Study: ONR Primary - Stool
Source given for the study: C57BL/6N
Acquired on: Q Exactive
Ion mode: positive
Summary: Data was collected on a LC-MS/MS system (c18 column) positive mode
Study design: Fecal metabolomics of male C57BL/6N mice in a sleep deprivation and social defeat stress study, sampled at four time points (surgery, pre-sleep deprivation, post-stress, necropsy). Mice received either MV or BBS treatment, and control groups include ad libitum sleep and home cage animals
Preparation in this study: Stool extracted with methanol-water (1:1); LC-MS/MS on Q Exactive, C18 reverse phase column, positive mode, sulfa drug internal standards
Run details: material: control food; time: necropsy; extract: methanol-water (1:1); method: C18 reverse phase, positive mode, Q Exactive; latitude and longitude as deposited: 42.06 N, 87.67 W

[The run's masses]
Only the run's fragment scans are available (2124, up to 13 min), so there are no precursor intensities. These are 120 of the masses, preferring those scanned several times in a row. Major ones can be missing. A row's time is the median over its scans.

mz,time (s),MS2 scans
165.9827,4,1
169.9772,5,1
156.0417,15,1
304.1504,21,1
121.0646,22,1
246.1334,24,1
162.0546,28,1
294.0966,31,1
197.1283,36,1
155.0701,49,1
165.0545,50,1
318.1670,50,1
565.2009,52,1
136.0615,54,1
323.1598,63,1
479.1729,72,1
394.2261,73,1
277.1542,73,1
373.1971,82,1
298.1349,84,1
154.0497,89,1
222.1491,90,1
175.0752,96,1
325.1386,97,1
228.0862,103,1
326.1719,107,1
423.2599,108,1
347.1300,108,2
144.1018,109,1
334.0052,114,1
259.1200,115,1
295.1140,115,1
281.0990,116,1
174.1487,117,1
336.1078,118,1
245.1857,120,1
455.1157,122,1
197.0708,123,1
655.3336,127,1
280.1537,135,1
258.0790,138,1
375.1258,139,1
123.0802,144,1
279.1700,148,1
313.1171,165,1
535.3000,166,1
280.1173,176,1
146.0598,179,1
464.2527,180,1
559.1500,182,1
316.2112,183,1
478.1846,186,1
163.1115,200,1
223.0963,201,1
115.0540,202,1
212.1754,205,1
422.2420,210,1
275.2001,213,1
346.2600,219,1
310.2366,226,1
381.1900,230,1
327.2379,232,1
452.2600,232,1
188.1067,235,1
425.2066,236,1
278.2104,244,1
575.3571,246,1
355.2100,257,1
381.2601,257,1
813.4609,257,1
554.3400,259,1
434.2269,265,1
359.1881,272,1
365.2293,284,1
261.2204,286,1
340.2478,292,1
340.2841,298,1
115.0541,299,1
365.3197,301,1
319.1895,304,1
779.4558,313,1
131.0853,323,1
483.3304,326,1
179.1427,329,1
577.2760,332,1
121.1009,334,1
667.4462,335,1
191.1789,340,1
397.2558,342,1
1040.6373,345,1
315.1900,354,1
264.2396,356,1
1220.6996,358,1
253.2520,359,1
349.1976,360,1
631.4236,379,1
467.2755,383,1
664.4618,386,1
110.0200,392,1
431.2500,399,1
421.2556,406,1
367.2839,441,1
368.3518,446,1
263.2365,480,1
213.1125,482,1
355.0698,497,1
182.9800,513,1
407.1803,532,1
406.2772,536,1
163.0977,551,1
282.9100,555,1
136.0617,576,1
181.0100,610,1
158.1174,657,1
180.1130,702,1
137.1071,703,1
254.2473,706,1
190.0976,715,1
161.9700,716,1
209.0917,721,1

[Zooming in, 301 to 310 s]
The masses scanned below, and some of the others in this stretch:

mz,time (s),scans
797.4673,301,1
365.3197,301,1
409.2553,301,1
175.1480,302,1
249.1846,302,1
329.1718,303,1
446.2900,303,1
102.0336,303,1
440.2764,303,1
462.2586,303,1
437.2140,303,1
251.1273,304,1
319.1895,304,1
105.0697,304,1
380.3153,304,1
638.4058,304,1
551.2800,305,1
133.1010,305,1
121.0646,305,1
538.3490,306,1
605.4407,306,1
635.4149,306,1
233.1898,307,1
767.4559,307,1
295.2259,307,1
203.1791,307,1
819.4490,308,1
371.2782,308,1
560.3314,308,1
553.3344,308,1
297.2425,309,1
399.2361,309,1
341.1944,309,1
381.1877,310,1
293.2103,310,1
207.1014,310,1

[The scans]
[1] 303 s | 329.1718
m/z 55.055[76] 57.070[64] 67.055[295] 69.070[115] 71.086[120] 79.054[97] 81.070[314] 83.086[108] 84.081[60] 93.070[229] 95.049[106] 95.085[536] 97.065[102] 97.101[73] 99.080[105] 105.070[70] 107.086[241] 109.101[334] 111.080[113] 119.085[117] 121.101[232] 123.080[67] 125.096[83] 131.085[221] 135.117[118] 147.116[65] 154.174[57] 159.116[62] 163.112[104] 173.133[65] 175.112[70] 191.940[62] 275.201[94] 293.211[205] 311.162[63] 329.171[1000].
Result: Neutral losses: H2O to 311.162. Small ions: 173.133 C13H17+, 163.112 C11H15O+, 159.116 C12H15+, 147.116 C11H15+, 135.117 C10H15+, 131.085 C10H11+, 125.096 C8H13O+, 123.080 C8H11O+, 121.101 C9H13+, 119.085 C9H11+, 111.080 C7H11O+, 109.101 C8H13+, 107.086 C8H11+, 105.070 C8H9+, 99.080 C6H11O+, 97.101 C7H13+, 97.065 C6H9O+, 95.085 C7H11+, 95.049 C6H7O+, 93.070 C7H9+, 84.081 C5H10N+, 83.086 C6H11+, 81.070 C6H9+, 79.054 C6H7+, 71.086 C5H11+, 69.070 C5H9+, 67.055 C5H7+, 57.070 C4H9+, 55.055 C4H7+.

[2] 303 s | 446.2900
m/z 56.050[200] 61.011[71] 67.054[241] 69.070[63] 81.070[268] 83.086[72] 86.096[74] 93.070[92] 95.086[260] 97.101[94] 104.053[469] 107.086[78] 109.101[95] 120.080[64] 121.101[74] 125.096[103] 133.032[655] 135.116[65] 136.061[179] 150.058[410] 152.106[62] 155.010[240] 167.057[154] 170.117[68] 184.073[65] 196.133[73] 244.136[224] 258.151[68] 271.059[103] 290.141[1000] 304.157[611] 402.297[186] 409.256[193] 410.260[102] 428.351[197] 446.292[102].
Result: Ion formula probably C26H40NO5+. The call may need more than this one scan.

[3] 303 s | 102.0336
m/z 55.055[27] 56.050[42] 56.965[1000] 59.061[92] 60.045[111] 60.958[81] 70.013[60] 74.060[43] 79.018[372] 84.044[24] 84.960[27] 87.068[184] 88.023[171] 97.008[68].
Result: Unknown.

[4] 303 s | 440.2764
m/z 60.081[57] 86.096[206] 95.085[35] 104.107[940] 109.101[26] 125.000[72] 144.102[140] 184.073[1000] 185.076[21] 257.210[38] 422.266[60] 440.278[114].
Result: Level 3: LPC 12:0 | C20H42NO7P | [M+H]+.
Peak assignments:
  60.081 = C3H10N+
  86.096 = C5H12N+
  104.107 = C5H14NO+
  125.000 = C2H6O4P+
  144.102 = C7H14NO2+
  184.073 = C5H15NO4P+
  422.266 = C20H41NO6P+
  440.278 = precursor

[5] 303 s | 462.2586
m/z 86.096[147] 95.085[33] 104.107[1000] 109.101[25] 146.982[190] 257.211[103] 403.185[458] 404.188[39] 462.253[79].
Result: Elutes with scan 4, and the two masses fit one molecule, C20H42NO7P, as [M+H]+ there and [M+Na]+ here. Probably LPC 12:0, C20H42NO7P, as [M+Na]+.
Peak assignments:
  86.096 = C5H12N+
  104.107 = C5H14NO+
  146.982 = C2H5NaO4P+
  257.211 = C15H29O3+
  403.185 = C17H33NaO7P+

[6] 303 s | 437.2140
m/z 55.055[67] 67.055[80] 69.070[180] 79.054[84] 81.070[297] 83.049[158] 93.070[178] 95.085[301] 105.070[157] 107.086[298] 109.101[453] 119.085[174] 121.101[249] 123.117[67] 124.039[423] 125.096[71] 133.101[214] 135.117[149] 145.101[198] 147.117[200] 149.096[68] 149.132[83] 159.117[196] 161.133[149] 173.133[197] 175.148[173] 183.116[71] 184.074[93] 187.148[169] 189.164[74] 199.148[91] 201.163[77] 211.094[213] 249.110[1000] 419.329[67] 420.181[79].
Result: Small ions: 173.133 C13H17+, 161.133 C12H17+, 159.117 C12H15+, 149.132 C11H17+, 149.096 C10H13O+, 147.117 C11H15+, 145.101 C11H13+, 135.117 C10H15+, 133.101 C10H13+, 125.096 C8H13O+, 124.039 C6H6NO2+, 123.117 C9H15+, 121.101 C9H13+, 119.085 C9H11+, 109.101 C8H13+, 107.086 C8H11+, 105.070 C8H9+, 95.085 C7H11+, 93.070 C7H9+, 83.049 C5H7O+, 81.070 C6H9+, 79.054 C6H7+, 69.070 C5H9+, 67.055 C5H7+, 55.055 C4H7+.

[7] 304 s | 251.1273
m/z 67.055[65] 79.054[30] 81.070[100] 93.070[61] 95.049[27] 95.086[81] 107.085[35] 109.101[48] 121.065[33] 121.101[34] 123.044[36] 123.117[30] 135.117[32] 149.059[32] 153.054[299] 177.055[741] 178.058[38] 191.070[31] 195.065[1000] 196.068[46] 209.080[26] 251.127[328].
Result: Composition C14H19O4+; not identified further.
Peak assignments:
  67.055 = C5H7+
  81.070 = C6H9+
  93.070 = C7H9+
  95.086 = C7H11+
  109.101 = C8H13+
  153.054 = C8H9O3+
  177.055 = C10H9O3+
  195.065 = C10H11O4+
  251.127 = precursor

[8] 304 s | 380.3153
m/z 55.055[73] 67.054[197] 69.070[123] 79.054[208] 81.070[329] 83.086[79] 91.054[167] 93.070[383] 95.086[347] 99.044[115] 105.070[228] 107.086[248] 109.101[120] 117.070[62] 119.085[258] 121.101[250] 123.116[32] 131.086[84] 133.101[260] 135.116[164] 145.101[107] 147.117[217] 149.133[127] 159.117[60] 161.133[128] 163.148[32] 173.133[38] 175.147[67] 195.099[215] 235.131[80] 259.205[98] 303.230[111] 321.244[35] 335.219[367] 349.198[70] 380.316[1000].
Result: Composition C23H42NO3+; not identified further.
Peak assignments:
  55.055 = C4H7+
  67.054 = C5H7+
  69.070 = C5H9+
  79.054 = C6H7+
  81.070 = C6H9+
  83.086 = C6H11+
  91.054 = C7H7+
  93.070 = C7H9+
  95.086 = C7H11+
  99.044 = C5H7O2+
  105.070 = C8H9+
  107.086 = C8H11+
  109.101 = C8H13+
  117.070 = C9H9+
  119.085 = C9H11+
  121.101 = C9H13+
  123.116 = C9H15+
  131.086 = C10H11+
  133.101 = C10H13+
  135.116 = C10H15+
  145.101 = C11H13+
  147.117 = C11H15+
  149.133 = C11H17+
  159.117 = C12H15+
  161.133 = C12H17+
  163.148 = C12H19+
  173.133 = C13H17+
  175.147 = C13H19+
  303.230 = C20H31O2+
  380.316 = precursor

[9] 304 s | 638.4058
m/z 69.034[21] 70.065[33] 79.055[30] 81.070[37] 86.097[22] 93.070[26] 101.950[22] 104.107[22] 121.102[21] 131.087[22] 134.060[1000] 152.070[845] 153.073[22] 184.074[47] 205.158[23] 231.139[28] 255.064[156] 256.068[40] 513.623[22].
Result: Composition C38H56NO7+; not identified further.
Peak assignments:
  134.060 = C8H8NO+
  152.070 = C8H10NO2+
  255.064 = C15H11O4+

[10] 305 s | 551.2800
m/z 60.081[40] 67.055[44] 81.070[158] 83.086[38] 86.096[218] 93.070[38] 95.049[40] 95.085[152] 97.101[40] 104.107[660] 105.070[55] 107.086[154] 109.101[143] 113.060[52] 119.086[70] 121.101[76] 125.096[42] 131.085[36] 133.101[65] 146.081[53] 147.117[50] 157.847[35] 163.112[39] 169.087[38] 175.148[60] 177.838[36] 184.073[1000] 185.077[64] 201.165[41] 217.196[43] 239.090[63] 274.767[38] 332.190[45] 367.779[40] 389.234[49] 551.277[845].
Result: Small ions: 147.117 C11H15+, 146.081 C6H12NO3+, 133.101 C10H13+, 121.101 C9H13+, 119.086 C9H11+, 113.060 C6H9O2+, 109.101 C8H13+, 107.086 C8H11+, 105.070 C8H9+, 104.107 C5H14NO+, 95.085 C7H11+, 86.096 C5H12N+, 81.070 C6H9+.

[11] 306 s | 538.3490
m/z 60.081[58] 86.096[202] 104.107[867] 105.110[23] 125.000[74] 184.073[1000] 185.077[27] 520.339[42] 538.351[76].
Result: Lipid LPC 18:1;O (C26H52NO8P, [M+H]+); chains and positions are not fixed.
Peak assignments:
  60.081 = C3H10N+
  86.096 = C5H12N+
  104.107 = C5H14NO+
  125.000 = C2H6O4P+
  184.073 = C5H15NO4P+
  520.339 = C26H51NO7P+
  538.351 = precursor

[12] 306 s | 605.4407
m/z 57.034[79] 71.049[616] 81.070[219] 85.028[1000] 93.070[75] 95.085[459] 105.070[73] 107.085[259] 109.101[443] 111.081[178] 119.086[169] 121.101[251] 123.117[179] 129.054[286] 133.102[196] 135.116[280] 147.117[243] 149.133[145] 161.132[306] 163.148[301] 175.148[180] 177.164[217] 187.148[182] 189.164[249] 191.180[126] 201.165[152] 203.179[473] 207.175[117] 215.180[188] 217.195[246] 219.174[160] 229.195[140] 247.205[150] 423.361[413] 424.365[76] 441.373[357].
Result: Likely formula C36H60O7 ([M+H]+, ion C36H61O7+).
Peak assignments:
  57.034 = C3H5O+
  71.049 = C4H7O+
  81.070 = C6H9+
  85.028 = C4H5O2+
  93.070 = C7H9+
  95.085 = C7H11+
  105.070 = C8H9+
  107.085 = C8H11+
  109.101 = C8H13+
  111.081 = C7H11O+
  119.086 = C9H11+
  121.101 = C9H13+
  123.117 = C9H15+
  129.054 = C6H9O3+
  133.102 = C10H13+
  135.116 = C10H15+
  147.117 = C11H15+
  149.133 = C11H17+
  161.132 = C12H17+
  163.148 = C12H19+
  175.148 = C13H19+
  177.164 = C13H21+
  187.148 = C14H19+
  189.164 = C14H21+
  191.180 = C14H23+
  201.165 = C15H21+
  203.179 = C15H23+
  207.175 = C14H23O+
  215.180 = C16H23+
  217.195 = C16H25+
  219.174 = C15H23O+
  229.195 = C17H25+
  247.205 = C17H27O+
  423.361 = C30H47O+
  441.373 = C30H49O2+

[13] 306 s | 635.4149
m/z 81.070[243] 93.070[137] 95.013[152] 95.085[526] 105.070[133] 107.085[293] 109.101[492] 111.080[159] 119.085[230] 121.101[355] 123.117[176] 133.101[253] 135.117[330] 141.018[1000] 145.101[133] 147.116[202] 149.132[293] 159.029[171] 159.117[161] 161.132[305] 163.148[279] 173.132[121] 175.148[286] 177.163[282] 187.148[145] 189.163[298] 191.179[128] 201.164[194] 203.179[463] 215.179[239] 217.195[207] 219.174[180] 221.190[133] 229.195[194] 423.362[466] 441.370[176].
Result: Likely formula C36H58O9 ([M+H]+, ion C36H59O9+).
Peak assignments:
  81.070 = C6H9+
  93.070 = C7H9+
  95.013 = C5H3O2+
  95.085 = C7H11+
  105.070 = C8H9+
  107.085 = C8H11+
  109.101 = C8H13+
  111.080 = C7H11O+
  119.085 = C9H11+
  121.101 = C9H13+
  123.117 = C9H15+
  133.101 = C10H13+
  135.117 = C10H15+
  141.018 = C6H5O4+
  145.101 = C11H13+
  147.116 = C11H15+
  149.132 = C11H17+
  159.029 = C6H7O5+
  159.117 = C12H15+
  161.132 = C12H17+
  163.148 = C12H19+
  173.132 = C13H17+
  175.148 = C13H19+
  177.163 = C13H21+
  187.148 = C14H19+
  189.163 = C14H21+
  191.179 = C14H23+
  201.164 = C15H21+
  203.179 = C15H23+
  215.179 = C16H23+
  217.195 = C16H25+
  219.174 = C15H23O+
  221.190 = C15H25O+
  229.195 = C17H25+
  423.362 = C30H47O+
Chance of each structure for C36H58O9 [M+H]+:
  soyasapogenol B 3-O-beta-glucuronide, CC1(C)CC(O)C2(C)CCC3(C)C(=CCC4C5(C)CCC(OC6OC(C(=O)O)C(O)C(O)C6O)C(C)(CO)C5CCC43C)C2C1: 0.17
  not listed: 0.83

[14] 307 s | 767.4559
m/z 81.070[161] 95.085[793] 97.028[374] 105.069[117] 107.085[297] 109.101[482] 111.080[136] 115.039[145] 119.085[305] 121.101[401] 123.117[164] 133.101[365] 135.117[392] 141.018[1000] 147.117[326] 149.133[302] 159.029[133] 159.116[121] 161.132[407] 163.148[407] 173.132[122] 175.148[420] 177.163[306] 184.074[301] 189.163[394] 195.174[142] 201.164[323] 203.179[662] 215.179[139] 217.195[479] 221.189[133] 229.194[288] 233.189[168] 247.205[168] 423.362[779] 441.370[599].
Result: Small ions: 173.132 C13H17+, 163.148 C12H19+, 161.132 C12H17+, 159.116 C12H15+, 159.029 C6H7O5+, 149.133 C11H17+, 147.117 C11H15+, 141.018 C6H5O4+, 135.117 C10H15+, 133.101 C10H13+, 123.117 C9H15+, 121.101 C9H13+, 119.085 C9H11+, 115.039 C5H7O3+, 111.080 C7H11O+, 109.101 C8H13+, 107.085 C8H11+, 105.069 C8H9+, 97.028 C5H5O2+, 95.085 C7H11+, 81.070 C6H9+. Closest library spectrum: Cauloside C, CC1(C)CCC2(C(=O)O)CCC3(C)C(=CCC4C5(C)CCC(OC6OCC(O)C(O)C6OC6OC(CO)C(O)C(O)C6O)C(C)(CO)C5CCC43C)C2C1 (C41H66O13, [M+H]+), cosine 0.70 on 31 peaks; too weak to name it.

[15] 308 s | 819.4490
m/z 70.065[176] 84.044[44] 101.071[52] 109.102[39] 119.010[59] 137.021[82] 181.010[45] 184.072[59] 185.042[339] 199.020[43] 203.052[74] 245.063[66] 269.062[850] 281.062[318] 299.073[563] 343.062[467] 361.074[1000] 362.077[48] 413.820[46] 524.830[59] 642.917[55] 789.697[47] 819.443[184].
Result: Small ions: 101.071 C4H9N2O+, 70.065 C4H8N+.

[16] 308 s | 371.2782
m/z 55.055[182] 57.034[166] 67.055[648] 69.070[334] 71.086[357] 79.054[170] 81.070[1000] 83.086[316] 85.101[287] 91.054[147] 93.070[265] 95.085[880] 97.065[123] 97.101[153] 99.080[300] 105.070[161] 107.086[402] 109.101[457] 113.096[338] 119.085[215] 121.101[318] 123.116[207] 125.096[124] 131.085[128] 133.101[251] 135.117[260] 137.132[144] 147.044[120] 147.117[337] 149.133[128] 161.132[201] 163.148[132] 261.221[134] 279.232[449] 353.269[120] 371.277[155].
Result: Likely formula C21H38O5 ([M+H]+, ion C21H39O5+).
Peak assignments:
  55.055 = C4H7+
  57.034 = C3H5O+
  67.055 = C5H7+
  69.070 = C5H9+
  71.086 = C5H11+
  79.054 = C6H7+
  81.070 = C6H9+
  83.086 = C6H11+
  85.101 = C6H13+
  91.054 = C7H7+
  93.070 = C7H9+
  95.085 = C7H11+
  97.065 = C6H9O+
  97.101 = C7H13+
  99.080 = C6H11O+
  105.070 = C8H9+
  107.086 = C8H11+
  109.101 = C8H13+
  113.096 = C7H13O+
  119.085 = C9H11+
  121.101 = C9H13+
  123.116 = C9H15+
  125.096 = C8H13O+
  131.085 = C10H11+
  133.101 = C10H13+
  135.117 = C10H15+
  137.132 = C10H17+
  147.044 = C9H7O2+
  147.117 = C11H15+
  149.133 = C11H17+
  161.132 = C12H17+
  163.148 = C12H19+
  261.221 = C18H29O+
  279.232 = C18H31O2+
  353.269 = C21H37O4+
  371.277 = precursor

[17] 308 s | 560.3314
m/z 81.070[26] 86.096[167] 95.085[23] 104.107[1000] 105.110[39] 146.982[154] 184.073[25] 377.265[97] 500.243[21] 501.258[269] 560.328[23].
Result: Appears at about the same time as scan 11, and the two masses fit one molecule, C26H52NO8P, as [M+H]+ there and [M+Na]+ here. Probably LPC 18:1;O, C26H52NO8P, as [M+Na]+.
Peak assignments:
  86.096 = C5H12N+
  104.107 = C5H14NO+
  146.982 = C2H5NaO4P+
  377.265 = C21H38NaO4+
  501.258 = C23H43NaO8P+
  560.328 = precursor

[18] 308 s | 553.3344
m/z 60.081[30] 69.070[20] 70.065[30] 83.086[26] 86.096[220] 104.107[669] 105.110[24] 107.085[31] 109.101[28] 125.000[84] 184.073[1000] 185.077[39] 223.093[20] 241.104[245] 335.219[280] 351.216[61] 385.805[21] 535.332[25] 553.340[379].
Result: Small ions: 104.107 C5H14NO+, 86.096 C5H12N+.

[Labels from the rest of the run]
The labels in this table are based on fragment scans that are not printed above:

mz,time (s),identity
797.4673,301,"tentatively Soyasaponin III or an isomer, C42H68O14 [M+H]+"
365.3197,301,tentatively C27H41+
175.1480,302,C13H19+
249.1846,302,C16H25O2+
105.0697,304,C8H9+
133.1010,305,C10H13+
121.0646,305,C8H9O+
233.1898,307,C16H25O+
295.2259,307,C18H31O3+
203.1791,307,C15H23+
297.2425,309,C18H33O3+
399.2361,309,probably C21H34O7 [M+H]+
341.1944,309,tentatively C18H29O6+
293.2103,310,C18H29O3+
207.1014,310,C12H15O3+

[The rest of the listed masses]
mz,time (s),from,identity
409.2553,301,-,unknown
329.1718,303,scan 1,unknown
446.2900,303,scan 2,tentatively C26H40NO5+
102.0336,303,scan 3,unknown
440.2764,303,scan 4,"LPC 12:0, C20H42NO7P [M+H]+"
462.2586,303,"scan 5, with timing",probably [M+Na]+ of the molecule that gives 440.2764 (LPC 12:0)
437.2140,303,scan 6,unknown
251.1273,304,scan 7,C14H19O4+
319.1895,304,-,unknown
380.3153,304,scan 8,C23H42NO3+
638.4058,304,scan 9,C38H56NO7+
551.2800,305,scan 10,unknown
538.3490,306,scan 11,"LPC 18:1;O, C26H52NO8P [M+H]+"
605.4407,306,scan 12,probably C36H60O7 [M+H]+
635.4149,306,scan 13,probably C36H58O9 [M+H]+
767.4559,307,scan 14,unknown
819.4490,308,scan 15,unknown
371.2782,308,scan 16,probably C21H38O5 [M+H]+
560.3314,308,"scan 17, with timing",probably [M+Na]+ of the molecule that gives 538.3490 (LPC 18:1;O)
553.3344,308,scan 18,unknown
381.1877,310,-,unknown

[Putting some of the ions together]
- At 303 s, 2 masses probably come from one molecule, LPC 12:0 (C20H42NO7P): 440.2764 [M+H]+ and 462.2586 [M+Na]+.
- At 306 s, 2 masses probably come from one molecule, LPC 18:1;O (C26H52NO8P): 538.3490 [M+H]+ and 560.3314 [M+Na]+.